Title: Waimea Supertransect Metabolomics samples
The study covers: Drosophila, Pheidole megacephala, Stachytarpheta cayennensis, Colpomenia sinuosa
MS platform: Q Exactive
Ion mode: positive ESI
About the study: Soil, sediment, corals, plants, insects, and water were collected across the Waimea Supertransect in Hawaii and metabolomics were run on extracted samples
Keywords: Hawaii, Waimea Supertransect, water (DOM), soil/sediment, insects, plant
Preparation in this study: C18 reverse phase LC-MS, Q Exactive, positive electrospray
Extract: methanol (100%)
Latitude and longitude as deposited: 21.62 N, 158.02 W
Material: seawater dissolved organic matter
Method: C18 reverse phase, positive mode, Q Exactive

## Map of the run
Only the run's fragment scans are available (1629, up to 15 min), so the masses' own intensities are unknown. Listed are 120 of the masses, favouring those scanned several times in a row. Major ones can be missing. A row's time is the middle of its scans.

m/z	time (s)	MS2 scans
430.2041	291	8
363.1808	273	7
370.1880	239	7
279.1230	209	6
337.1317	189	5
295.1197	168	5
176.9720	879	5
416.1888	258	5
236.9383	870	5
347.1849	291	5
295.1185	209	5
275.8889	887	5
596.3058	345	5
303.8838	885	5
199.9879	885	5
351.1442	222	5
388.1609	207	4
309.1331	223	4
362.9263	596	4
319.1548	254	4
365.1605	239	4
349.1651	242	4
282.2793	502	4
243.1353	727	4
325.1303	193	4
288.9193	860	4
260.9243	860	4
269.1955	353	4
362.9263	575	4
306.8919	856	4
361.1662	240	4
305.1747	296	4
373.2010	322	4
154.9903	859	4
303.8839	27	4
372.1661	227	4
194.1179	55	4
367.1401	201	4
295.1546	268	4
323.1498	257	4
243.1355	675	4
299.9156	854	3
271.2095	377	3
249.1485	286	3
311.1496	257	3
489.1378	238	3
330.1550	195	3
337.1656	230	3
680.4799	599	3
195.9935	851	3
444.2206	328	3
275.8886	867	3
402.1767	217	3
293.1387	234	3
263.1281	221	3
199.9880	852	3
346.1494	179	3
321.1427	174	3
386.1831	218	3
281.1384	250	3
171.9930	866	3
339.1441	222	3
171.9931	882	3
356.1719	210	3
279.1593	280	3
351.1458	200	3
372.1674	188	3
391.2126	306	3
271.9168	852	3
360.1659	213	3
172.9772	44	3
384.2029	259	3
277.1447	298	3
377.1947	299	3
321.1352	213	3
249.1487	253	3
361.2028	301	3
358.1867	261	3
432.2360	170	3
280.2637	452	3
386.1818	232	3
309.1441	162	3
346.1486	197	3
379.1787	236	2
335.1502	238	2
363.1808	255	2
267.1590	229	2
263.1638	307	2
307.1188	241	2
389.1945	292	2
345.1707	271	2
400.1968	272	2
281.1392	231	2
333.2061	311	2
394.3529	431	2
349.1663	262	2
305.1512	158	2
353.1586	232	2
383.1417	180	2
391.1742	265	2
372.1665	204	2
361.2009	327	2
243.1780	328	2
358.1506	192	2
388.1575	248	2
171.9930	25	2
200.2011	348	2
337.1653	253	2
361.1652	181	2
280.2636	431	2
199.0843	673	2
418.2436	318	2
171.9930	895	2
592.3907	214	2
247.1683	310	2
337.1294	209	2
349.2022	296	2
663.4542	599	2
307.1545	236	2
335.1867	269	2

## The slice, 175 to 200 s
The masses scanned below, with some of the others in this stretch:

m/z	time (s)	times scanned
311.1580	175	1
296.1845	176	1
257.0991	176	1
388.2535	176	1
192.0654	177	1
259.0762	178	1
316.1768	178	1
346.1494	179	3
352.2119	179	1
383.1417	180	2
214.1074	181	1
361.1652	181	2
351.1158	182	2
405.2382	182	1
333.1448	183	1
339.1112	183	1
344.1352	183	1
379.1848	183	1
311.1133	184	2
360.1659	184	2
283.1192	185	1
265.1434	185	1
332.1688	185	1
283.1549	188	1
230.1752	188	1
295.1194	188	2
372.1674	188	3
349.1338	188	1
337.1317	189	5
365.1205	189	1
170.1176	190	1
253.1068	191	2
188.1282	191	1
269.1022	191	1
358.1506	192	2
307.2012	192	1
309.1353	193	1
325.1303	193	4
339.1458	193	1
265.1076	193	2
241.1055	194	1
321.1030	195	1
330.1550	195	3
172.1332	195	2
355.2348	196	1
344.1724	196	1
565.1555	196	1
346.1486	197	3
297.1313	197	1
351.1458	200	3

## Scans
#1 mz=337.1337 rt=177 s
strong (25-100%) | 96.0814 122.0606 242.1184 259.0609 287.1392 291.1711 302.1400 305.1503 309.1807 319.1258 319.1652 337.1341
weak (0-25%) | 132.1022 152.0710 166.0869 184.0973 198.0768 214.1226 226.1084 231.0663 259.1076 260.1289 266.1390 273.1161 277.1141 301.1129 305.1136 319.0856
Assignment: Mass differences fit 2 H2O to 301.1129, C2H4O2 to 277.1141. Fragments with one fitting formula: 96.0814 C6H10N+. No confident formula. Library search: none.

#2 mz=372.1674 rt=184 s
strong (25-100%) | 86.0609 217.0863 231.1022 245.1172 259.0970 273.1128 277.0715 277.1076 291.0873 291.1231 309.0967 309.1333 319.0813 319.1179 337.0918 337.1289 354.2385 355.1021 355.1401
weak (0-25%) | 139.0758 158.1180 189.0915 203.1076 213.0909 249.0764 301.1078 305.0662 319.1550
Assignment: Likely metal adduct ion.

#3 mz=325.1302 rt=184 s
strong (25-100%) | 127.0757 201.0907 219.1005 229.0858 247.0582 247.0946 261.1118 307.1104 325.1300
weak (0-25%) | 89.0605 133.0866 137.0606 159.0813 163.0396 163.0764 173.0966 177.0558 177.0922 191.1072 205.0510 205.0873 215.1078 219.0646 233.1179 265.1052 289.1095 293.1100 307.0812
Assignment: Reads as calcium adduct ion (CaC13H26O5Na+).

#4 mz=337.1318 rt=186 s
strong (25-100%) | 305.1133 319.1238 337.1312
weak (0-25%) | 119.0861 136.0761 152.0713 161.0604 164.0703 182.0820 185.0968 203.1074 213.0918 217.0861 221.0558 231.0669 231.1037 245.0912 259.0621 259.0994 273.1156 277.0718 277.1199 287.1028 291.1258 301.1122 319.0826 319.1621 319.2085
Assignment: Mass differences fit H2O to 319.1238, 2 H2O to 301.1122, CH2O2 + H2O to 273.1156. Fragments with one fitting formula: 119.0861 C9H11+. No confident formula. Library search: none.

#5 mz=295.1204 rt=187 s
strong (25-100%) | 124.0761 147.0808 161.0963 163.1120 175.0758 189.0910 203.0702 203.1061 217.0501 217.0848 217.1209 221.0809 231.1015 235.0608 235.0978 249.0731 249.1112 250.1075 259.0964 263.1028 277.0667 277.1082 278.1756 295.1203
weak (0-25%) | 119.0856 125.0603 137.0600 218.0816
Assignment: Fragments with one fitting formula: 119.0856 C9H11+. No confident formula. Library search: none.

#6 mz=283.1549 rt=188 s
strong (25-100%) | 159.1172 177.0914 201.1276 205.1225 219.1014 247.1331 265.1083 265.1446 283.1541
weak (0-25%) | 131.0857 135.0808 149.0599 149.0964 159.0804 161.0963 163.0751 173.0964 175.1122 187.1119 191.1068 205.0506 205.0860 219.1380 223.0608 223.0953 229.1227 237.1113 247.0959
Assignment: Reads as calcium adduct ion (CaC12H28O3Na+).

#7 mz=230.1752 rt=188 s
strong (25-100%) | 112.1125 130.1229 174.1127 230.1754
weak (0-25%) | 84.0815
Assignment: Likely Icaridin, CCC(C)OC(=O)N1CCCCC1CCO (C12H23NO3, [M+H]+). Class: Piperidines.
Annotated peaks: 230.1754: C12H24NO3+ precursor; 174.1127: C8H16NO3+ (piece *OC(=O)N1CCCCC1CCO); 130.1229: C7H16NO+ (piece *N1CCCCC1CCO); 112.1125: C7H14N+ (C5H10O3 lost); 84.0815: C5H10N+ tetrahydropyridinium (piperidine type)
Structure candidates for C12H23NO3 [M+H]+, most likely first: Icaridin, CCC(C)OC(=O)N1CCCCC1CCO (81%); not listed (19%)

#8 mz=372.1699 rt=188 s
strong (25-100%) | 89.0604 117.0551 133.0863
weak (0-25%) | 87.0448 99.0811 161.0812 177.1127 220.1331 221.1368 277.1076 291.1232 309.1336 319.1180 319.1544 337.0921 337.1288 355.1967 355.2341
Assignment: Fragments with one fitting formula: 117.0551 C5H9O3+, 89.0604 C4H9O2+. No confident formula. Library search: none.

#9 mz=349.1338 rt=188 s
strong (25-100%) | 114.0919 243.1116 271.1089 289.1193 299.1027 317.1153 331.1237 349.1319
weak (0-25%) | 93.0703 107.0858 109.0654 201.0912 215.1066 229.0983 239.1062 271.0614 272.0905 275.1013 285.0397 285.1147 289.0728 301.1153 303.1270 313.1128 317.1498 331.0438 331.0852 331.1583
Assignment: Mass differences fit H2O to 331.1237, 2 H2O to 313.1128. Fragments with one fitting formula: 114.0919 C6H12NO+, 109.0654 C7H9O+, 107.0858 C8H11+, 93.0703 C7H9+. No confident formula. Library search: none.

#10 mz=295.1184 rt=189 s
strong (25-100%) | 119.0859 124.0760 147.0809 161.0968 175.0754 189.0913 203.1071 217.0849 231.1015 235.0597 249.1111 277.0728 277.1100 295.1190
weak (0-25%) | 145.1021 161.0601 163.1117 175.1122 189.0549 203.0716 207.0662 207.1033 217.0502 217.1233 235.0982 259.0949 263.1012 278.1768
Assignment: C15H19O6+; most likely C15H18O6 as [M+H]+. No structure assigned. This scan alone may not settle the call.
Annotated peaks: 295.1190: C15H19O6+ precursor; 235.0982: C13H15O4+ (C2H4O2 lost); 231.1015: C14H15O3+ (CH2O2 + H2O lost); 217.1233: C14H17O2+ (CH2O4 lost); 217.0502: C12H9O4+; 207.1033: C12H15O3+ (C3H4O3 lost); 207.0662: C11H11O4+ (C4H8O2 lost); 203.1071: C13H15O2+ (C2H4O4 lost); 203.0716: C12H11O3+ (C3H8O3 lost); 189.0913: C12H13O2+ (C3H6O4 lost); 189.0549: C11H9O3+ (C4H10O3 lost); 175.1122: C12H15O+ (C3H4O5 lost); 175.0754: C11H11O2+ (C4H8O4 lost); 163.1117: C11H15O+ (C4H4O5 lost); 161.0968: C11H13O+ (C4H6O5 lost); 161.0601: C10H9O2+ (C5H10O4 lost); 147.0809: C10H11O+ (C5H8O5 lost); 145.1021: C11H13+ (C4H6O6 lost); 119.0859: C9H11+ (C6H8O6 lost)

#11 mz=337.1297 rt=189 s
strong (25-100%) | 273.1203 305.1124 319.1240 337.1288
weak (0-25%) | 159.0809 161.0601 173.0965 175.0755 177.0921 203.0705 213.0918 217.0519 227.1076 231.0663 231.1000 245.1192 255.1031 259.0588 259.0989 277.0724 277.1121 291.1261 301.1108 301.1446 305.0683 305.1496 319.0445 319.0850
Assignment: Ion formula probably C17H21O7+. This scan alone may not settle the call.
Annotated peaks: 337.1288: C17H21O7+ precursor; 277.0724: C14H13O6+ (C3H8O lost); 259.0989: C15H15O4+ (C2H6O3 lost); 255.1031: C16H15O3+; 245.1192: C15H17O3+ (C2H4O4 lost); 231.0663: C13H11O4+ (C4H10O3 lost); 227.1076: C15H15O2+ (C2H6O5 lost); 213.0918: C14H13O2+ (C3H8O5 lost); 203.0705: C12H11O3+ (C5H10O4 lost); 177.0921: C11H13O2+ (C6H8O5 lost); 175.0755: C11H11O2+ (C6H10O5 lost); 173.0965: C12H13O+ (C5H8O6 lost); 161.0601: C10H9O2+ (C7H12O5 lost); 159.0809: C11H11O+ (C6H10O6 lost)

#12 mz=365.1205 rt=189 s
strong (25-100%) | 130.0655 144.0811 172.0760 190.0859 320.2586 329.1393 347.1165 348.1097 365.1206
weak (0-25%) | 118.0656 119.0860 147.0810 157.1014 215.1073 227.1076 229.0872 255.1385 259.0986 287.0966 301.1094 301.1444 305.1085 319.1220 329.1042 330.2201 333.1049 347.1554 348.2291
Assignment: Ion formula probably C16H22NaO8+. Another ion of the same compound would help confirm this.

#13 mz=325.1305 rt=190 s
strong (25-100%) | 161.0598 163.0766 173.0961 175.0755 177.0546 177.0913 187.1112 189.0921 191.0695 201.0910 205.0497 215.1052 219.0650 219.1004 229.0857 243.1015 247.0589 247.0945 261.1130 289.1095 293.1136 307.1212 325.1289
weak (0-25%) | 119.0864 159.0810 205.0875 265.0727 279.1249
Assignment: Reads as calcium adduct ion (CaC13H26O5Na+).

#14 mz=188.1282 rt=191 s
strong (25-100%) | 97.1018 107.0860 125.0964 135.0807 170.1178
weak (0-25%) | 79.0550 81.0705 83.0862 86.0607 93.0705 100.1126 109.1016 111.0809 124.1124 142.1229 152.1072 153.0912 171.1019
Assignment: [M+H]+ of C9H17NO3; best candidate, uncertain: 9-amino-9-oxononanoic acid, NC(=O)CCCCCCCC(=O)O. Class: Fatty Acyls.
Annotated peaks: 171.1019: C9H15O3+ (NH3 lost); 170.1178: C9H16NO2+ (H2O lost); 153.0912: C9H13O2+ (H2O + NH3 lost); 152.1072: C9H14NO+ (2 H2O lost); 142.1229: C8H16NO+ (CH2O2 lost); 135.0807: C9H11O+ (2 H2O + NH3 lost); 125.0964: C8H13O+ (CH5NO2 lost); 124.1124: C8H14N+ (CH2O2 + H2O lost); 111.0809: C7H11O+ (C2H7NO2 lost); 107.0860: C8H11+; 97.1018: C7H13+ (C2H5NO3 lost); 93.0705: C7H9+; 83.0862: C6H11+ (C3H7NO3 lost); 79.0550: C6H7+
Structure candidates for C9H17NO3 [M+H]+, most likely first: 9-amino-9-oxononanoic acid, NC(=O)CCCCCCCC(=O)O (53%); 8-amino-7-oxononanoic acid, CC(N)C(=O)CCCCCC(=O)O (7%); 8-amino-2-methyl-8-oxooctanoic acid, CC(CCCCCC(N)=O)C(=O)O (5%); not listed (35%)

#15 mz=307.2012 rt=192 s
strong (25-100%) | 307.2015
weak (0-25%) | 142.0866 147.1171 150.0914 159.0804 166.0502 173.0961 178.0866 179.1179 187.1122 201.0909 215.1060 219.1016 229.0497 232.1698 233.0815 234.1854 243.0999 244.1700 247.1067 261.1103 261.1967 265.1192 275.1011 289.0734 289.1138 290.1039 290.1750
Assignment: Mass differences fit NH3 to 290.1750, CH2O2 to 261.1967, C2H5NO2 to 232.1698. Fragments with one fitting formula: 147.1171 C11H15+. No confident formula. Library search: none.

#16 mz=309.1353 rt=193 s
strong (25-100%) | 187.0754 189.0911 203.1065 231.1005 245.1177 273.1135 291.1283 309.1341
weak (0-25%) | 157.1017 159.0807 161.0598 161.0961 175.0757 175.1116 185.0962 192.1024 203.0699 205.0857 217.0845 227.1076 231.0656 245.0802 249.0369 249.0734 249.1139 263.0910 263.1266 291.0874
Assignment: Reads as calcium adduct ion (CaC13H26O4Na+).

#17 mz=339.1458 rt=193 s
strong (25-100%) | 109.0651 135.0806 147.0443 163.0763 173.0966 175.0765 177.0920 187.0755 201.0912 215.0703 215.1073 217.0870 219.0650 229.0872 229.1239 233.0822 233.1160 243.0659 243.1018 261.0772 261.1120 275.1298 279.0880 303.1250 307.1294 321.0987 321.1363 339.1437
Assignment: C17H23O7+; most likely C17H22O7 as [M+H]+. No structure assigned. This scan alone may not settle the call.
Annotated peaks: 339.1437: C17H23O7+ precursor; 321.1363: C17H21O6+ (H2O lost); 303.1250: C17H19O5+ (2 H2O lost); 279.0880: C14H15O6+ (C3H8O lost); 275.1298: C16H19O4+ (CH2O2 + H2O lost); 261.1120: C15H17O4+ (C2H6O3 lost); 261.0772: C14H13O5+; 243.1018: C15H15O3+; 243.0659: C14H11O4+; 233.0822: C13H13O4+ (C4H10O3 lost); 229.1239: C15H17O2+ (C2H6O5 lost); 229.0872: C14H13O3+; 219.0650: C12H11O4+ (C5H12O3 lost); 217.0870: C13H13O3+ (C4H10O4 lost); 215.1073: C14H15O2+ (C3H8O5 lost); 201.0912: C13H13O2+ (C4H10O5 lost); 187.0755: C12H11O2+ (C5H12O5 lost); 177.0920: C11H13O2+ (C6H10O5 lost); 175.0765: C11H11O2+ (C6H12O5 lost); 173.0966: C12H13O+ (C5H10O6 lost); 163.0763: C10H11O2+ (C7H12O5 lost); 147.0443: C9H7O2+ (C8H16O5 lost); 135.0806: C9H11O+; 109.0651: C7H9O+

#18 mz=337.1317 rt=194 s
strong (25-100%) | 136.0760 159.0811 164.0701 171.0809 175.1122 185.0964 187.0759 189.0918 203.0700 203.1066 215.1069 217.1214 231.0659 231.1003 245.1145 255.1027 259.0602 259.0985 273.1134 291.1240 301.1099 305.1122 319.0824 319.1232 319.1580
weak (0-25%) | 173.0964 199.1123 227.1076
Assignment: Mass differences fit H2O to 319.1232. No confident formula. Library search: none.

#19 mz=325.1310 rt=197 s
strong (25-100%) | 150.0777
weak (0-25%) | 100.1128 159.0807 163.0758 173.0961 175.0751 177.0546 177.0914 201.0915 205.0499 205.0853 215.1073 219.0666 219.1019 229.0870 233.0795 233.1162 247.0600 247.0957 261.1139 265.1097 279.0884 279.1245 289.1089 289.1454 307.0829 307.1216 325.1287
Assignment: C16H21O7+; most likely C16H20O7 as [M+H]+. No structure assigned.

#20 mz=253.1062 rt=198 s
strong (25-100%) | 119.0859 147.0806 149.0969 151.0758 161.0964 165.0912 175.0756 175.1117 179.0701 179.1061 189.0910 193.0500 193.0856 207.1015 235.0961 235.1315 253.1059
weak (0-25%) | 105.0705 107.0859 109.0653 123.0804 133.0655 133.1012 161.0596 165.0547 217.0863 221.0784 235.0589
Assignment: Mass differences fit H2O to 235.0961, CH2O2 to 207.1015, C2H4O2 to 193.0856, CH2O2 + H2O to 189.0910. Fragments with one fitting formula: 149.0969 C10H13O+, 133.1012 C10H13+, 119.0859 C9H11+, 107.0859 C8H11+, 105.0705 C8H9+. No confident formula. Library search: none.

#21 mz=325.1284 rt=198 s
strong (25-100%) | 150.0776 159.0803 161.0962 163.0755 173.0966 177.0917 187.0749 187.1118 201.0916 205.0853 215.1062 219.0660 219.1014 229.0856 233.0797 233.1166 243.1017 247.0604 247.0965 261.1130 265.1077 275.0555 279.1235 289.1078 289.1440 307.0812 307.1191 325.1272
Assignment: Mass differences fit H2O to 307.1191, 2 H2O to 289.1078, CH2O2 to 279.1235, CH2O2 + H2O to 261.1130. No confident formula. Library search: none.

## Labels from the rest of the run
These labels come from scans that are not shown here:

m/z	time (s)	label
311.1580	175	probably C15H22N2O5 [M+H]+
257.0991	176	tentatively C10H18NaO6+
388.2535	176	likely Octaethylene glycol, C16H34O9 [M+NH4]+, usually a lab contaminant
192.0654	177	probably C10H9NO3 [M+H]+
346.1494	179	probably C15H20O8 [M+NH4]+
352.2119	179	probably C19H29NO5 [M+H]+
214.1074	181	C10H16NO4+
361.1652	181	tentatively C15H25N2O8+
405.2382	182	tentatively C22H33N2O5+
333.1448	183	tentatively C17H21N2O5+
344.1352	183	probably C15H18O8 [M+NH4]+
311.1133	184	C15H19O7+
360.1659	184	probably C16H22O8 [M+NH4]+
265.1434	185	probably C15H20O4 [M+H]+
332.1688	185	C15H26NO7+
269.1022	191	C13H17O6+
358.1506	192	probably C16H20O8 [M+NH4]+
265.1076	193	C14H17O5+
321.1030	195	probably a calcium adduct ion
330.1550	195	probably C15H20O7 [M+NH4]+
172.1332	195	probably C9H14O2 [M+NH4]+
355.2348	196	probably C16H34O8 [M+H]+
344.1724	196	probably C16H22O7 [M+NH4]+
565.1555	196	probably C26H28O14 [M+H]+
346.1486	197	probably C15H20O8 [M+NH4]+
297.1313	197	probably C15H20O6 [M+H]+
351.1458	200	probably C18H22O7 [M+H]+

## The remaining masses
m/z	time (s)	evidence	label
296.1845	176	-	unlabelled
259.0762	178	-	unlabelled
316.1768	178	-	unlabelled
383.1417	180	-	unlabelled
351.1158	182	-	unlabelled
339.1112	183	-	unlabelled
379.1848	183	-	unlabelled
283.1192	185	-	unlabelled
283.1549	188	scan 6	probably a calcium adduct ion
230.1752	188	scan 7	likely Icaridin, C12H23NO3 [M+H]+
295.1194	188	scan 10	probably C15H18O6 [M+H]+
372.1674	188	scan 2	probably a metal adduct ion
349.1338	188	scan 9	unlabelled
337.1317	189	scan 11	tentatively C17H21O7+
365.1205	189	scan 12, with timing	probably [M+Na]+ of the molecule that gives 360.1659 (C16H22O8)
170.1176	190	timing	probably [M+H-H2O]+ of the molecule that gives 188.1282 (tentatively 9-amino-9-oxononanoic acid)
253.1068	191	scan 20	unlabelled
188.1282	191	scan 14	tentatively 9-amino-9-oxononanoic acid, C9H17NO3 [M+H]+
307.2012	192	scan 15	unlabelled
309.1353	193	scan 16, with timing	probably [M+H-H2O]+ of the molecule that gives 344.1724 (C16H22O7)
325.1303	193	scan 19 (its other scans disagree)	probably C16H20O7 [M+H]+
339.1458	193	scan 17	probably C17H22O7 [M+H]+
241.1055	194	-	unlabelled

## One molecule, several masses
- At 184 s, 2 masses probably come from one molecule, C16H22O8: 360.1659 [M+NH4]+ and 365.1205 [M+Na]+.
- At 191 s, 2 masses probably come from one molecule, tentatively 9-amino-9-oxononanoic acid (C9H17NO3): 188.1282 [M+H]+ and 170.1176 [M+H-H2O]+.
- At 196 s, 2 masses probably come from one molecule, C16H22O7: 344.1724 [M+NH4]+ and 309.1353 [M+H-H2O]+.